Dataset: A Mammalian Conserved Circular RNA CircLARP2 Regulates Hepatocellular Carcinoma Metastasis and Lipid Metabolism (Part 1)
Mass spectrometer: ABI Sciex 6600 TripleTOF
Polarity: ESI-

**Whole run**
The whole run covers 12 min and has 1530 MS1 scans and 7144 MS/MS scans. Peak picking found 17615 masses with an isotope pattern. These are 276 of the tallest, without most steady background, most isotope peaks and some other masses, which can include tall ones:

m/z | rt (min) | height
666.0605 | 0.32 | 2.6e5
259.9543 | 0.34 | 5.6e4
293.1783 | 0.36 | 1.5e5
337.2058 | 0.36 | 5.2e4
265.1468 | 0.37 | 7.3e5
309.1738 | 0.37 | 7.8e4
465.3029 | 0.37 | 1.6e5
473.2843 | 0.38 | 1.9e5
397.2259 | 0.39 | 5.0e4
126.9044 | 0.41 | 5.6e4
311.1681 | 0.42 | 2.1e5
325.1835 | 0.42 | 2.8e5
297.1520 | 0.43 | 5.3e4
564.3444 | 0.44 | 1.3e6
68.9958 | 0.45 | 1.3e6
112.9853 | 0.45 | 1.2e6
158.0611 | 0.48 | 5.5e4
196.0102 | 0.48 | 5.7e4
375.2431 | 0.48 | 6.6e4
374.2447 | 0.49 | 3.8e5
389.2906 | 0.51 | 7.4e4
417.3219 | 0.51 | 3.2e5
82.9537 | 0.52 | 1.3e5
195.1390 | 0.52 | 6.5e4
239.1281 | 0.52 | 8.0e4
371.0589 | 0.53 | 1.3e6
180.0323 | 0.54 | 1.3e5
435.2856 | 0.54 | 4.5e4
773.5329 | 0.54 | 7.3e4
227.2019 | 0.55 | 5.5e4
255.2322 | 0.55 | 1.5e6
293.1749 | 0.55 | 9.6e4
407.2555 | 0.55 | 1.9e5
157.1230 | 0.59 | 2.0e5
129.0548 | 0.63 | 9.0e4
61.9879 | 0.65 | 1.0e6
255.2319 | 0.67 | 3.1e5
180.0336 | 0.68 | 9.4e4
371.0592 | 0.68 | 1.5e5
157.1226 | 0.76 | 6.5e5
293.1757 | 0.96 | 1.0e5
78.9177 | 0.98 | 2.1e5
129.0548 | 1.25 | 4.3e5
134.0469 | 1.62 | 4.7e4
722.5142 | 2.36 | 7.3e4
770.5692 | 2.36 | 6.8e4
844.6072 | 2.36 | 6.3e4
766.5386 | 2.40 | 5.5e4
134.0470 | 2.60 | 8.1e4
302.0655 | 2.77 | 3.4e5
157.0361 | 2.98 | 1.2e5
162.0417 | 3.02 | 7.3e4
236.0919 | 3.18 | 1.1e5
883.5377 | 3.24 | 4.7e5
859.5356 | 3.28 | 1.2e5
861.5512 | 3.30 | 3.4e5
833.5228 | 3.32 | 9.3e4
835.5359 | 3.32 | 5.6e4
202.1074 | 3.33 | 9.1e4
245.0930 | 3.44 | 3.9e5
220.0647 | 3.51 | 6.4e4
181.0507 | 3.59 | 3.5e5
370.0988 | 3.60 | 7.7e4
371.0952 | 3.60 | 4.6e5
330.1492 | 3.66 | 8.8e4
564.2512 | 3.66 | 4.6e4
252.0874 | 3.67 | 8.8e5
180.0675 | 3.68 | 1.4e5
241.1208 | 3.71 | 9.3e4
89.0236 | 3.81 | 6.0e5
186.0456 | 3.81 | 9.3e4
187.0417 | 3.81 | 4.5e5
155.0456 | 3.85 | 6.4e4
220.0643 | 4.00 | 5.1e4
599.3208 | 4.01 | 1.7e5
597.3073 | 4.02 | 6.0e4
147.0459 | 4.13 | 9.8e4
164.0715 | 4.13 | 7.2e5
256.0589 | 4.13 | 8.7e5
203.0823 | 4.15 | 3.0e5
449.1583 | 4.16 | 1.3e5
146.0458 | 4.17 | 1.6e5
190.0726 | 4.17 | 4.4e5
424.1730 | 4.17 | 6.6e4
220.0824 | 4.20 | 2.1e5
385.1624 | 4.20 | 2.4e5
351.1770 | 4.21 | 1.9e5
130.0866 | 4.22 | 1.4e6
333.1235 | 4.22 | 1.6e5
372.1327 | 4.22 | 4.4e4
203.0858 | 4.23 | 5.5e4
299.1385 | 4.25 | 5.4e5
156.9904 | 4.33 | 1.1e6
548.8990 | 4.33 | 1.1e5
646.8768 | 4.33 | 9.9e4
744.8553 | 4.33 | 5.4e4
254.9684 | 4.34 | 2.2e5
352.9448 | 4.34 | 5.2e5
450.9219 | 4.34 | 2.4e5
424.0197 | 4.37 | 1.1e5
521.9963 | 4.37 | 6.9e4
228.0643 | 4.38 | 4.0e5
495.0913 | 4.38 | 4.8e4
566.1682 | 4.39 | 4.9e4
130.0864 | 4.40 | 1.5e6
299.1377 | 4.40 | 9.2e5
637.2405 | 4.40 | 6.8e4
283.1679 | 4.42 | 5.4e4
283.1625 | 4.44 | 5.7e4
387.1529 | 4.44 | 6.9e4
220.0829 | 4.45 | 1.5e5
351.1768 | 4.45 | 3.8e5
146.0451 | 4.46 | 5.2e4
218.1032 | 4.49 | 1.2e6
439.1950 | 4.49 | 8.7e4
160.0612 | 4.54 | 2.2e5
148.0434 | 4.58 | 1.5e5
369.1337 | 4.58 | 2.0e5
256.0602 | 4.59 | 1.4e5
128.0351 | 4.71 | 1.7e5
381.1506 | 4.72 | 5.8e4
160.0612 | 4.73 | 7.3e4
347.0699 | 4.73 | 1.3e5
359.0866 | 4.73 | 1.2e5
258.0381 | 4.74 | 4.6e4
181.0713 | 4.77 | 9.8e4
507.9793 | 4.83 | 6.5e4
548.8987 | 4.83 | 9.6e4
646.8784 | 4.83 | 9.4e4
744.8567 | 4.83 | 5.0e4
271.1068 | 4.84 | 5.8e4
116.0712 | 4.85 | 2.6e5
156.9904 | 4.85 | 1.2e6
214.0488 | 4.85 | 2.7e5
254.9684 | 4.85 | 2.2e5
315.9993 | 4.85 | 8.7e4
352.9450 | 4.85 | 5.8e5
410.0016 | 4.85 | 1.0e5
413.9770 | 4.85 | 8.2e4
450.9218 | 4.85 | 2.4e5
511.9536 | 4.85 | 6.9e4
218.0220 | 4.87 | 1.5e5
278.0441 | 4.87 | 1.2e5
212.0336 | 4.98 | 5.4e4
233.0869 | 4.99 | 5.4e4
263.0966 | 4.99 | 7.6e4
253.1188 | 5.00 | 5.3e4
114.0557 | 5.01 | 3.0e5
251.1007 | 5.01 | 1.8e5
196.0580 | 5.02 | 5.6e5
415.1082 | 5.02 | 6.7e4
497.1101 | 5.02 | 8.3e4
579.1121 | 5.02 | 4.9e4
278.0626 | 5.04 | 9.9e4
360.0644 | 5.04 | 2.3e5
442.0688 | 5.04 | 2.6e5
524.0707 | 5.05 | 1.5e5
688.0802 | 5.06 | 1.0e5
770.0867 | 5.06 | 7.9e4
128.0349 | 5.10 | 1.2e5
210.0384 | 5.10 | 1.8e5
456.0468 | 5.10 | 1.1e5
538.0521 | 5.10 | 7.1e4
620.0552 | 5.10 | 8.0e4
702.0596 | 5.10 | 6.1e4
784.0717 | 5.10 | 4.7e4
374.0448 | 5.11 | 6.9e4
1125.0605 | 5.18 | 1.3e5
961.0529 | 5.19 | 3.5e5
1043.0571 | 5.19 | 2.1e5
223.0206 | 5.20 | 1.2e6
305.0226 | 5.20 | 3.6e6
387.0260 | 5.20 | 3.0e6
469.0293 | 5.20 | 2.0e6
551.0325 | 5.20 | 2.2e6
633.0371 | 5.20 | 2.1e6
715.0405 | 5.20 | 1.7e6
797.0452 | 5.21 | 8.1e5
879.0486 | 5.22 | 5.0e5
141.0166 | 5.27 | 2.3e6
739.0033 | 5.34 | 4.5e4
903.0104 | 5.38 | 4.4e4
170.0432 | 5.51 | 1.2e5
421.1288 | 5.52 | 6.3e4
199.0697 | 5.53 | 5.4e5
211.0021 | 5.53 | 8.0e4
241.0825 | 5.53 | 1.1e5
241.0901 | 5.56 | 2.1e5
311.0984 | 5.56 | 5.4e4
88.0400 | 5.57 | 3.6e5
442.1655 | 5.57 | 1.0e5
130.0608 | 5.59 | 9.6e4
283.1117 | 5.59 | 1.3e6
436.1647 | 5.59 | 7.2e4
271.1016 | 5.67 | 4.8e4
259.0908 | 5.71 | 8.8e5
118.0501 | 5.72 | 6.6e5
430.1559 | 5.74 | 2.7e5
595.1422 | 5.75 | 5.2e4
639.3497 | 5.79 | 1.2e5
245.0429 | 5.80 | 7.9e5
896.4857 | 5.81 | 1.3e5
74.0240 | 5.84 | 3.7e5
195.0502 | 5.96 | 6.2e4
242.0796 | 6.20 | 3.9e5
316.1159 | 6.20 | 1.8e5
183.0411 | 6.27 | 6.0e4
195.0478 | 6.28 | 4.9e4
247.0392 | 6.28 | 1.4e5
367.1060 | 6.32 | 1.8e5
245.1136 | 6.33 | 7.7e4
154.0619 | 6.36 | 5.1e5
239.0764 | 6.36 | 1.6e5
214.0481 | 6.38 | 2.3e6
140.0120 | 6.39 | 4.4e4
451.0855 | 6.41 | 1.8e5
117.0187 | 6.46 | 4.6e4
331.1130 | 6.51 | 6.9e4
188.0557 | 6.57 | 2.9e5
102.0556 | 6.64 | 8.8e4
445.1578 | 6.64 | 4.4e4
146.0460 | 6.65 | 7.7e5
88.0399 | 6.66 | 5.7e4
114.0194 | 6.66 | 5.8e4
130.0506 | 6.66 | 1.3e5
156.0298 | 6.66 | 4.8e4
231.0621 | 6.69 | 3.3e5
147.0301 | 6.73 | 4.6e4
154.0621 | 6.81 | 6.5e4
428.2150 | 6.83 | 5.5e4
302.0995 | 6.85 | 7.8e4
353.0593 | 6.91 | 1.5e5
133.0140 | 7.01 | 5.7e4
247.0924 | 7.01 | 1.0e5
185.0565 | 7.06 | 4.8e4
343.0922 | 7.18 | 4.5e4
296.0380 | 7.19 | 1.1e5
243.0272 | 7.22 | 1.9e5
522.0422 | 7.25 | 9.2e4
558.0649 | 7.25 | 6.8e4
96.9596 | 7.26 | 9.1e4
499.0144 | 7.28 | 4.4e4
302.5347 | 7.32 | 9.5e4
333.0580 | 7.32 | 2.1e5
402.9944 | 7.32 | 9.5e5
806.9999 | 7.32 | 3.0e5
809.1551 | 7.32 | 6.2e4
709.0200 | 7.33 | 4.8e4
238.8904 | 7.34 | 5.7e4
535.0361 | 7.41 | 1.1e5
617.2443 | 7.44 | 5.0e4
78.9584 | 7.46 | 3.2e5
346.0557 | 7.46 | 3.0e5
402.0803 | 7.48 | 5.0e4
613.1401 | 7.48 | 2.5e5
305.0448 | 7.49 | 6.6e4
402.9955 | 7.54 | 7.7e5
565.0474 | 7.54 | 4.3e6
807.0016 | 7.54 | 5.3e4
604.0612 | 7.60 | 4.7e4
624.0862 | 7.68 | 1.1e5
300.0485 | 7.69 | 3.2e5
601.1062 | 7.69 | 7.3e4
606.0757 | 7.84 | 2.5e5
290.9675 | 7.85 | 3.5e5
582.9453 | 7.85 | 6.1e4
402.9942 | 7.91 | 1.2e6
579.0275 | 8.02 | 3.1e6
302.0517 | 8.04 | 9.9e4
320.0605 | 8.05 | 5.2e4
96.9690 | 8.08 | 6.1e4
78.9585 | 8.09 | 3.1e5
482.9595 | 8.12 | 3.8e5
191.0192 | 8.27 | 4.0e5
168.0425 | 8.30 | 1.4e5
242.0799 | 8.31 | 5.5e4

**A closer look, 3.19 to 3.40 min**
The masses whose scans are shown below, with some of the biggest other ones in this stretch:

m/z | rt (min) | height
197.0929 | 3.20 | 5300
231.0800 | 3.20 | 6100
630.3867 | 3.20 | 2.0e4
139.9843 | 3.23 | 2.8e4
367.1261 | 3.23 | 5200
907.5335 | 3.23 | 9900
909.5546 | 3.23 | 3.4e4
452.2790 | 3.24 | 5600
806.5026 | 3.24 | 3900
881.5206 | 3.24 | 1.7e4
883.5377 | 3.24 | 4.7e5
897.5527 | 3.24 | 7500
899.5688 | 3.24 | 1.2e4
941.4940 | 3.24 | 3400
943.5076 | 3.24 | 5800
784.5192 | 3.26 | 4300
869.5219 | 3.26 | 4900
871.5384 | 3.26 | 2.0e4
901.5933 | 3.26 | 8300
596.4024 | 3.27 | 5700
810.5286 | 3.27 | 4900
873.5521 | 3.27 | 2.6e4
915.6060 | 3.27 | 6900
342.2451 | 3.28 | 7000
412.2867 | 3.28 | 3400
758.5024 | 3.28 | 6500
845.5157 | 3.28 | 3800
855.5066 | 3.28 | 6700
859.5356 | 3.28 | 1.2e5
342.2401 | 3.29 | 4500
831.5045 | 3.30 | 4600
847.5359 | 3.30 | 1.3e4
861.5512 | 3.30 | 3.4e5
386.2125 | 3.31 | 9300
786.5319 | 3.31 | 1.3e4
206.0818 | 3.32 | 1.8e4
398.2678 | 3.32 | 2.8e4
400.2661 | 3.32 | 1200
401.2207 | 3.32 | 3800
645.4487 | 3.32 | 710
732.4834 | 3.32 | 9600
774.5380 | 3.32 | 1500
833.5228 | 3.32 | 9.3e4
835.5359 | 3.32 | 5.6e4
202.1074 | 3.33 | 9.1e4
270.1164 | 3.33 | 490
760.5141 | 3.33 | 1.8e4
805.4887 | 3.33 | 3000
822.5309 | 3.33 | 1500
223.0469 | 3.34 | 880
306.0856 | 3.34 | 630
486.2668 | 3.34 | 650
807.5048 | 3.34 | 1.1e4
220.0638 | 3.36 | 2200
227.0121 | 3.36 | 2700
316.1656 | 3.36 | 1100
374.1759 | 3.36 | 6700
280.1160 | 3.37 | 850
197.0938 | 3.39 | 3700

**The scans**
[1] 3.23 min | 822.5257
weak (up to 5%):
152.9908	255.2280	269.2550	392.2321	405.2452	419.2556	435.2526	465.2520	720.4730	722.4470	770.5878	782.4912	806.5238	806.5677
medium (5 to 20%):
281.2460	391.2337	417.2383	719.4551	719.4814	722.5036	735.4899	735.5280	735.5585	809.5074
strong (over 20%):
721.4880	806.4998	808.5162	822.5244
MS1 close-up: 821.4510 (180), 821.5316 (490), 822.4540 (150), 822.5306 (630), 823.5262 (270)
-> Tentative composition C43H78NNaO10P-. Another ion of the same compound would help confirm this. Confidence 0.67.
Assigned peaks:
281.2460: C16H34NaO2-
392.2321: C20H36NNaO3P-
806.4998: C42H74NNaO10P- (CH4 lost)
808.5162: C42H76NNaO10P- (CH2 lost)
822.5244: precursor

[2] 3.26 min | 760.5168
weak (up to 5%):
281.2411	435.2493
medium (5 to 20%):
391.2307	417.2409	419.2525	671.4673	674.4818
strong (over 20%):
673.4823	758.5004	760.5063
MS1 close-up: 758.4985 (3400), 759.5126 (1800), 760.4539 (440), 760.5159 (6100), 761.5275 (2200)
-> Ion C40H75NO10P-, likely [M-H]- of C40H76NO10P; structure open. This scan alone may not settle the call. Confidence 0.93.
Assigned peaks:
435.2493: C21H40O7P-
671.4673: C37H68O8P- (C3H7NO2 lost)
673.4823: C37H70O8P- (C3H5NO2 lost)
760.5063: precursor

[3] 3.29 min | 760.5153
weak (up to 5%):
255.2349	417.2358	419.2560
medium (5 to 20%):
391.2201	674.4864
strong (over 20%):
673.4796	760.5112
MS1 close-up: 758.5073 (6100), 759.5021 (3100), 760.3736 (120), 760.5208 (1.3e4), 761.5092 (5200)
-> Composition C40H75NO10P-; not identified further. Confidence 1.00.
Assigned peaks:
419.2560: C21H40O6P-
673.4796: C37H70O8P- (C3H5NO2 lost)
760.5112: precursor

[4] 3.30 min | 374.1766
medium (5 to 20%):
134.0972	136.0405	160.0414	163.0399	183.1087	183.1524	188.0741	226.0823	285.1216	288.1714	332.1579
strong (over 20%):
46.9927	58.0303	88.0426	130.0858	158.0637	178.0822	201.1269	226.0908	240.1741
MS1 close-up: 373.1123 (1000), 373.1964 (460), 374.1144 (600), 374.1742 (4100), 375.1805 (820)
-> Ion C16H28N3O5S-, likely [M-H]- of C16H29N3O5S; structure open. Confidence 0.92.
Chance of each structure for C16H29N3O5S [M-H]-:
CSCCC(NC(C)=O)C(=O)NC(CC(C)C)C(=O)NC(C)C(=O)O (in silico): 14%
CCC(C)C(NC(=O)C(CCSC)NC(C)=O)C(=O)NC(C)C(=O)O (in silico): 4%
not listed: 82%
Assigned peaks:
58.0303: C2H4NO-
134.0972: C9H12N-
136.0405: C7H6NO2-
158.0637: C7H12NOS-
160.0414: C9H6NO2-
163.0399: C9H7O3-
188.0741: C8H14NO2S-
226.0823: C9H12N3O4-
226.0908: C11H16NO2S-
288.1714: C16H22N3O2-

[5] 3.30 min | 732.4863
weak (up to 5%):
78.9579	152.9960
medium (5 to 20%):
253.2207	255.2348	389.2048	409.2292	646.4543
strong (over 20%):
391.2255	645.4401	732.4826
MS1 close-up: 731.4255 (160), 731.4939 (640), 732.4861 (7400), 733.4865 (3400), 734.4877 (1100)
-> Composition C38H71NO10P-; not identified further.

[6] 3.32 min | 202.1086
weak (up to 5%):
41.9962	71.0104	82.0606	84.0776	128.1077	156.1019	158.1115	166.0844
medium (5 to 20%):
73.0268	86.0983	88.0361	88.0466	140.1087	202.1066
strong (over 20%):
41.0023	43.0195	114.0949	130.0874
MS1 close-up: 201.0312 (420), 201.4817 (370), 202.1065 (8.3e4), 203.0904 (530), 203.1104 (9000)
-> Ion C9H16NO4-, likely [M-H]- of C9H17NO4; structure open. Confidence 0.97.
Assigned peaks:
41.0023: C2HO-
43.0195: C2H3O-
86.0983: C5H12N-
128.1077: C7H14NO- (C2H2O3 lost)
130.0874: C6H12NO2- (C3H4O2 lost)
140.1087: C8H14NO- (CH2O3 lost)
156.1019: C8H14NO2- (CH2O2 lost)
202.1066: precursor

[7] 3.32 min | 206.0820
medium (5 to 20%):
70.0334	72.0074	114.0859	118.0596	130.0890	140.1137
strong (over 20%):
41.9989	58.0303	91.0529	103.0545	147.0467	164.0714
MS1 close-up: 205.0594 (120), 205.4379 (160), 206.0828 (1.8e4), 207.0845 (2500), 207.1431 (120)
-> Level 2: N-acetylphenylalanine | C11H13NO3 | [M-H]- | CC(=O)NC(Cc1ccccc1)C(=O)O.
Assigned peaks:
41.9989: CNO- cyanate
58.0303: C2H4NO-
103.0545: C8H7-
164.0714: C9H10NO2- (C2H2O lost)

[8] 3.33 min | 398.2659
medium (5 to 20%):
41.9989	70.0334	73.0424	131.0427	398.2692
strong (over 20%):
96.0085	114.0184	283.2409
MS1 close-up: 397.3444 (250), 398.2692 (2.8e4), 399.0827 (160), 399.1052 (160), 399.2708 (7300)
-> Composition C20H36N3O5-; not identified further. Confidence 1.00. Likely class: Carboxylic acids and derivatives.
Assigned peaks:
41.9989: CNO-
96.0085: C4H2NO2-
114.0184: C4H4NO3-
283.2409: C16H31N2O2-
398.2692: precursor

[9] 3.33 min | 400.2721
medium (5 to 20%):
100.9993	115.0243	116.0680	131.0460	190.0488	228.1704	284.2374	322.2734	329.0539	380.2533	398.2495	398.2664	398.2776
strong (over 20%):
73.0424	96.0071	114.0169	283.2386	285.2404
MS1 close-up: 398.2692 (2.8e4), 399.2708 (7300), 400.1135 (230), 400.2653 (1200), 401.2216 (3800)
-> Tentative composition C20H36N3O5-. The selected precursor is its M+2 isotope peak. Confidence 0.68.

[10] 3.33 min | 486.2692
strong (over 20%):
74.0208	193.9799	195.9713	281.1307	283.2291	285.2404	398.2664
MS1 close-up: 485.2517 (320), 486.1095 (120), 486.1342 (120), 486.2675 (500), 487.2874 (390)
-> Tentative composition C22H39F3NO7-. Another ion of the same compound would help confirm this. Confidence 0.55.
Assigned peaks:
283.2291: C17H31O3-
285.2404: C18H31F2-

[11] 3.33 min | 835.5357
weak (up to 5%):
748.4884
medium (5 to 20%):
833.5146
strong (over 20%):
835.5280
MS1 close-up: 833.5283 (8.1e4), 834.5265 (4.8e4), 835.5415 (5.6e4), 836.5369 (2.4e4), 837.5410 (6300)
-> Tentative composition C43H80O13P-. This scan alone may not settle the call.

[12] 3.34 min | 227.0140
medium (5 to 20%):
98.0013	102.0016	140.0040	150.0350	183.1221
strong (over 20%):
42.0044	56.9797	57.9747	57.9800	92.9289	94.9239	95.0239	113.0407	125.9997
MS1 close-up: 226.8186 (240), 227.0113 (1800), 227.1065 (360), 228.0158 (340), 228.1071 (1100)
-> Composition C8H7N2O4S-; not identified further. This scan alone may not settle the call.

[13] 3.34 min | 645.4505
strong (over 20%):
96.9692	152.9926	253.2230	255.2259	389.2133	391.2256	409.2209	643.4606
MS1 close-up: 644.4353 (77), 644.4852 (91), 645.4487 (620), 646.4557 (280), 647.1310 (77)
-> Ion C35H66O8P-, likely [M-H]- of C35H67O8P; structure open. Confidence 0.92.
Assigned peaks:
96.9692: H2O4P-
391.2256: C19H36O6P-

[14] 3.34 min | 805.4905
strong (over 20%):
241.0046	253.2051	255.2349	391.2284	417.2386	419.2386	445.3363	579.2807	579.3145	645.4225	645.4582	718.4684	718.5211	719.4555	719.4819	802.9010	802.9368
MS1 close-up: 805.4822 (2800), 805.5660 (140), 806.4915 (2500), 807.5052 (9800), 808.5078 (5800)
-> A weak lead: PI 32:2, C41H75O13P, [M-H]-.

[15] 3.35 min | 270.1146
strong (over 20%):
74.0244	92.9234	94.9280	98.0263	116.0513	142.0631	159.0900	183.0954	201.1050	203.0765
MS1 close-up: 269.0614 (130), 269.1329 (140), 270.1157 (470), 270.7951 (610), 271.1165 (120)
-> By mass alone: 116.0513 C8H6N-, 74.0244 C2H4NO2-. The spectrum may be mixed.

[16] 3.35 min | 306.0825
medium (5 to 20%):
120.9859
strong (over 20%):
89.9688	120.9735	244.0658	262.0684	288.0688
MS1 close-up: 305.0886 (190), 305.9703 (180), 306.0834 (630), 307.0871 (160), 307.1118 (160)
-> Formula candidates: C15H14ClFN3O-, score 0.11.

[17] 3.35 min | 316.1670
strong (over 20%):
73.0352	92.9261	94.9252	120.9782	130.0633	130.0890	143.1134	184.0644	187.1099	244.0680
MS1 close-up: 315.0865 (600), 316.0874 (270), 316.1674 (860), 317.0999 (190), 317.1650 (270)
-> Tentative composition C17H22N3O3-. Some main peaks are unassigned, so the spectrum may be mixed.

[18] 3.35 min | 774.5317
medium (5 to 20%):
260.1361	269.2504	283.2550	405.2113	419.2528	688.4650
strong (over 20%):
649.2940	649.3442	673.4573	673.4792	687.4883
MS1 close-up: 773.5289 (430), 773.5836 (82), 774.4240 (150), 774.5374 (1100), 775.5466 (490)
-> Tentative composition C41H77NO10P-.

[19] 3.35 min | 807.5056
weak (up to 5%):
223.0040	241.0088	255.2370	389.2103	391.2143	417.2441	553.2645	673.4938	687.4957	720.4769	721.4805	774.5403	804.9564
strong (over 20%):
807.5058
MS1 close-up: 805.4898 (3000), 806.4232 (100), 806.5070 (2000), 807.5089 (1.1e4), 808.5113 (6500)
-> Tentative composition C41H76O13P-.

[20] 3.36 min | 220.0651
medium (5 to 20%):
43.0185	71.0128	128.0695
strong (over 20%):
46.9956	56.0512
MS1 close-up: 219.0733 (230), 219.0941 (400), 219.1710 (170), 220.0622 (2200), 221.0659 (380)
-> [M-H]- of C8H15NO4S; best candidate, uncertain: N-lactoyl-Methionine, CSCCC(NC(=O)C(C)O)C(=O)O. This scan alone may not settle the call. Confidence 0.61.
Chance of each structure for C8H15NO4S [M-H]-:
N-lactoyl-Methionine, CSCCC(NC(=O)C(C)O)C(=O)O: 61%
not listed: 39%
Assigned peaks:
43.0185: C2H3O-
46.9956: CH3S-
56.0512: C3H6N-
71.0128: C3H3O2-

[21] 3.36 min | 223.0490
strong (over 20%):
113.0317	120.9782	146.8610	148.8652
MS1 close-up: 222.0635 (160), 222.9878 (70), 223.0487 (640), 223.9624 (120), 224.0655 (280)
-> Likely inorganic or metal-containing ion. Confidence 0.65.

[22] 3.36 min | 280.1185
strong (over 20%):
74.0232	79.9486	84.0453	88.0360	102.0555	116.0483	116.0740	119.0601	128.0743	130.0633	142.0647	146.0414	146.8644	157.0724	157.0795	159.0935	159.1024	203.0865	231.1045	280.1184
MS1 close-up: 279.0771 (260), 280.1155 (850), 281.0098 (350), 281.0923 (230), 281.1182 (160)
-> Tentative composition C14H18NO5-. Some main peaks are unassigned, so the spectrum may be mixed.

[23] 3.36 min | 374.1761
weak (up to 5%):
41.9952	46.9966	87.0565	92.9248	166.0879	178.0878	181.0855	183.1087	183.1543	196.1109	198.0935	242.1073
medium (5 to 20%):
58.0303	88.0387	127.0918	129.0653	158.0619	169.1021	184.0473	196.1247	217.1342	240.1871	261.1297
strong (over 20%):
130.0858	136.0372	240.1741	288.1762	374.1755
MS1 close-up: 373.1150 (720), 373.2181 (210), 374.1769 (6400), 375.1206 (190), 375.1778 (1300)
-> Composition C16H28N3O5S-; not identified further. This scan alone may not settle the call.

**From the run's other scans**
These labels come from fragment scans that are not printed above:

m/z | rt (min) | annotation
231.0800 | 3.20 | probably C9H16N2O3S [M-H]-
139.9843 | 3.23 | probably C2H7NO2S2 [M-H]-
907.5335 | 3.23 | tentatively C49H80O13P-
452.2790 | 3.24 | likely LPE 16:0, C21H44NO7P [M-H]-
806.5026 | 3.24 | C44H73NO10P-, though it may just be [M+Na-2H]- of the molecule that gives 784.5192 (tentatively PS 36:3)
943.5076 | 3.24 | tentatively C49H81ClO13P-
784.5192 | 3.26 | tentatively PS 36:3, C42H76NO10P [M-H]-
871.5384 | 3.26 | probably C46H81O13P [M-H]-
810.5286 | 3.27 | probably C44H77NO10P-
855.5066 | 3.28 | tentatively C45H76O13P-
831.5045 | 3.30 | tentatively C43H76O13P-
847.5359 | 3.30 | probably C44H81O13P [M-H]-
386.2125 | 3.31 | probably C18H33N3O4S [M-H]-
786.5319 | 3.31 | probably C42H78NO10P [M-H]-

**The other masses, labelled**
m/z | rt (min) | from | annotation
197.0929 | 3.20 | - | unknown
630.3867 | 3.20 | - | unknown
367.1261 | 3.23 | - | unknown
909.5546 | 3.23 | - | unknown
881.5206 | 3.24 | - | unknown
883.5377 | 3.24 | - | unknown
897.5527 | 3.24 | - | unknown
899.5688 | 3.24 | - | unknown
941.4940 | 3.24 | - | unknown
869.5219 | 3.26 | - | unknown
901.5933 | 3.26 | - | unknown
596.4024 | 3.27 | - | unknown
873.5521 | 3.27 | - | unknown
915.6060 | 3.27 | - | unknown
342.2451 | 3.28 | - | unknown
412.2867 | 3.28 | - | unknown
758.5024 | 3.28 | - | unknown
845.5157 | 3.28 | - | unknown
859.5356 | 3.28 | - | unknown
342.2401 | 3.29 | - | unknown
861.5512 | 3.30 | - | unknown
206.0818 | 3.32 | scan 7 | putatively N-acetylphenylalanine, C11H13NO3 [M-H]-
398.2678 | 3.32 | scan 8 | C20H36N3O5-
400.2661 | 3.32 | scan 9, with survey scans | probably an isotope peak of 398.2678
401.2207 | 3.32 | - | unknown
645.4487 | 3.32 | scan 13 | probably C35H67O8P [M-H]-
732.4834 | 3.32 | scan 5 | probably C38H71NO10P-
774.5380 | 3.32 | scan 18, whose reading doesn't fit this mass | unknown
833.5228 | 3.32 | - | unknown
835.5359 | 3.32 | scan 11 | tentatively C43H80O13P-
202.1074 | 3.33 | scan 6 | probably C9H17NO4 [M-H]-
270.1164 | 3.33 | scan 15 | unknown
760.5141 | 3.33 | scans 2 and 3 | probably C40H76NO10P [M-H]-
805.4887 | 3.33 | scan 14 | tentatively PI 32:2, C41H75O13P [M-H]-
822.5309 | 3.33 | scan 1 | tentatively C43H78NNaO10P-
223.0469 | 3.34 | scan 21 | probably an inorganic or metal-containing ion
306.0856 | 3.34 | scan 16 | unknown
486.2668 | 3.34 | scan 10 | tentatively C22H39F3NO7-
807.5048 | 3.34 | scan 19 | tentatively C41H76O13P-
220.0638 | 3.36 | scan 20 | tentatively N-lactoyl-Methionine, C8H15NO4S [M-H]-
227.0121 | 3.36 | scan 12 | probably C8H7N2O4S-
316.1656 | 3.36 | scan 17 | tentatively C17H22N3O3- (the spectrum may be mixed)
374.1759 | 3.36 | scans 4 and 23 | probably C16H29N3O5S [M-H]-
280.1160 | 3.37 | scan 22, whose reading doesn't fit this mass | unknown
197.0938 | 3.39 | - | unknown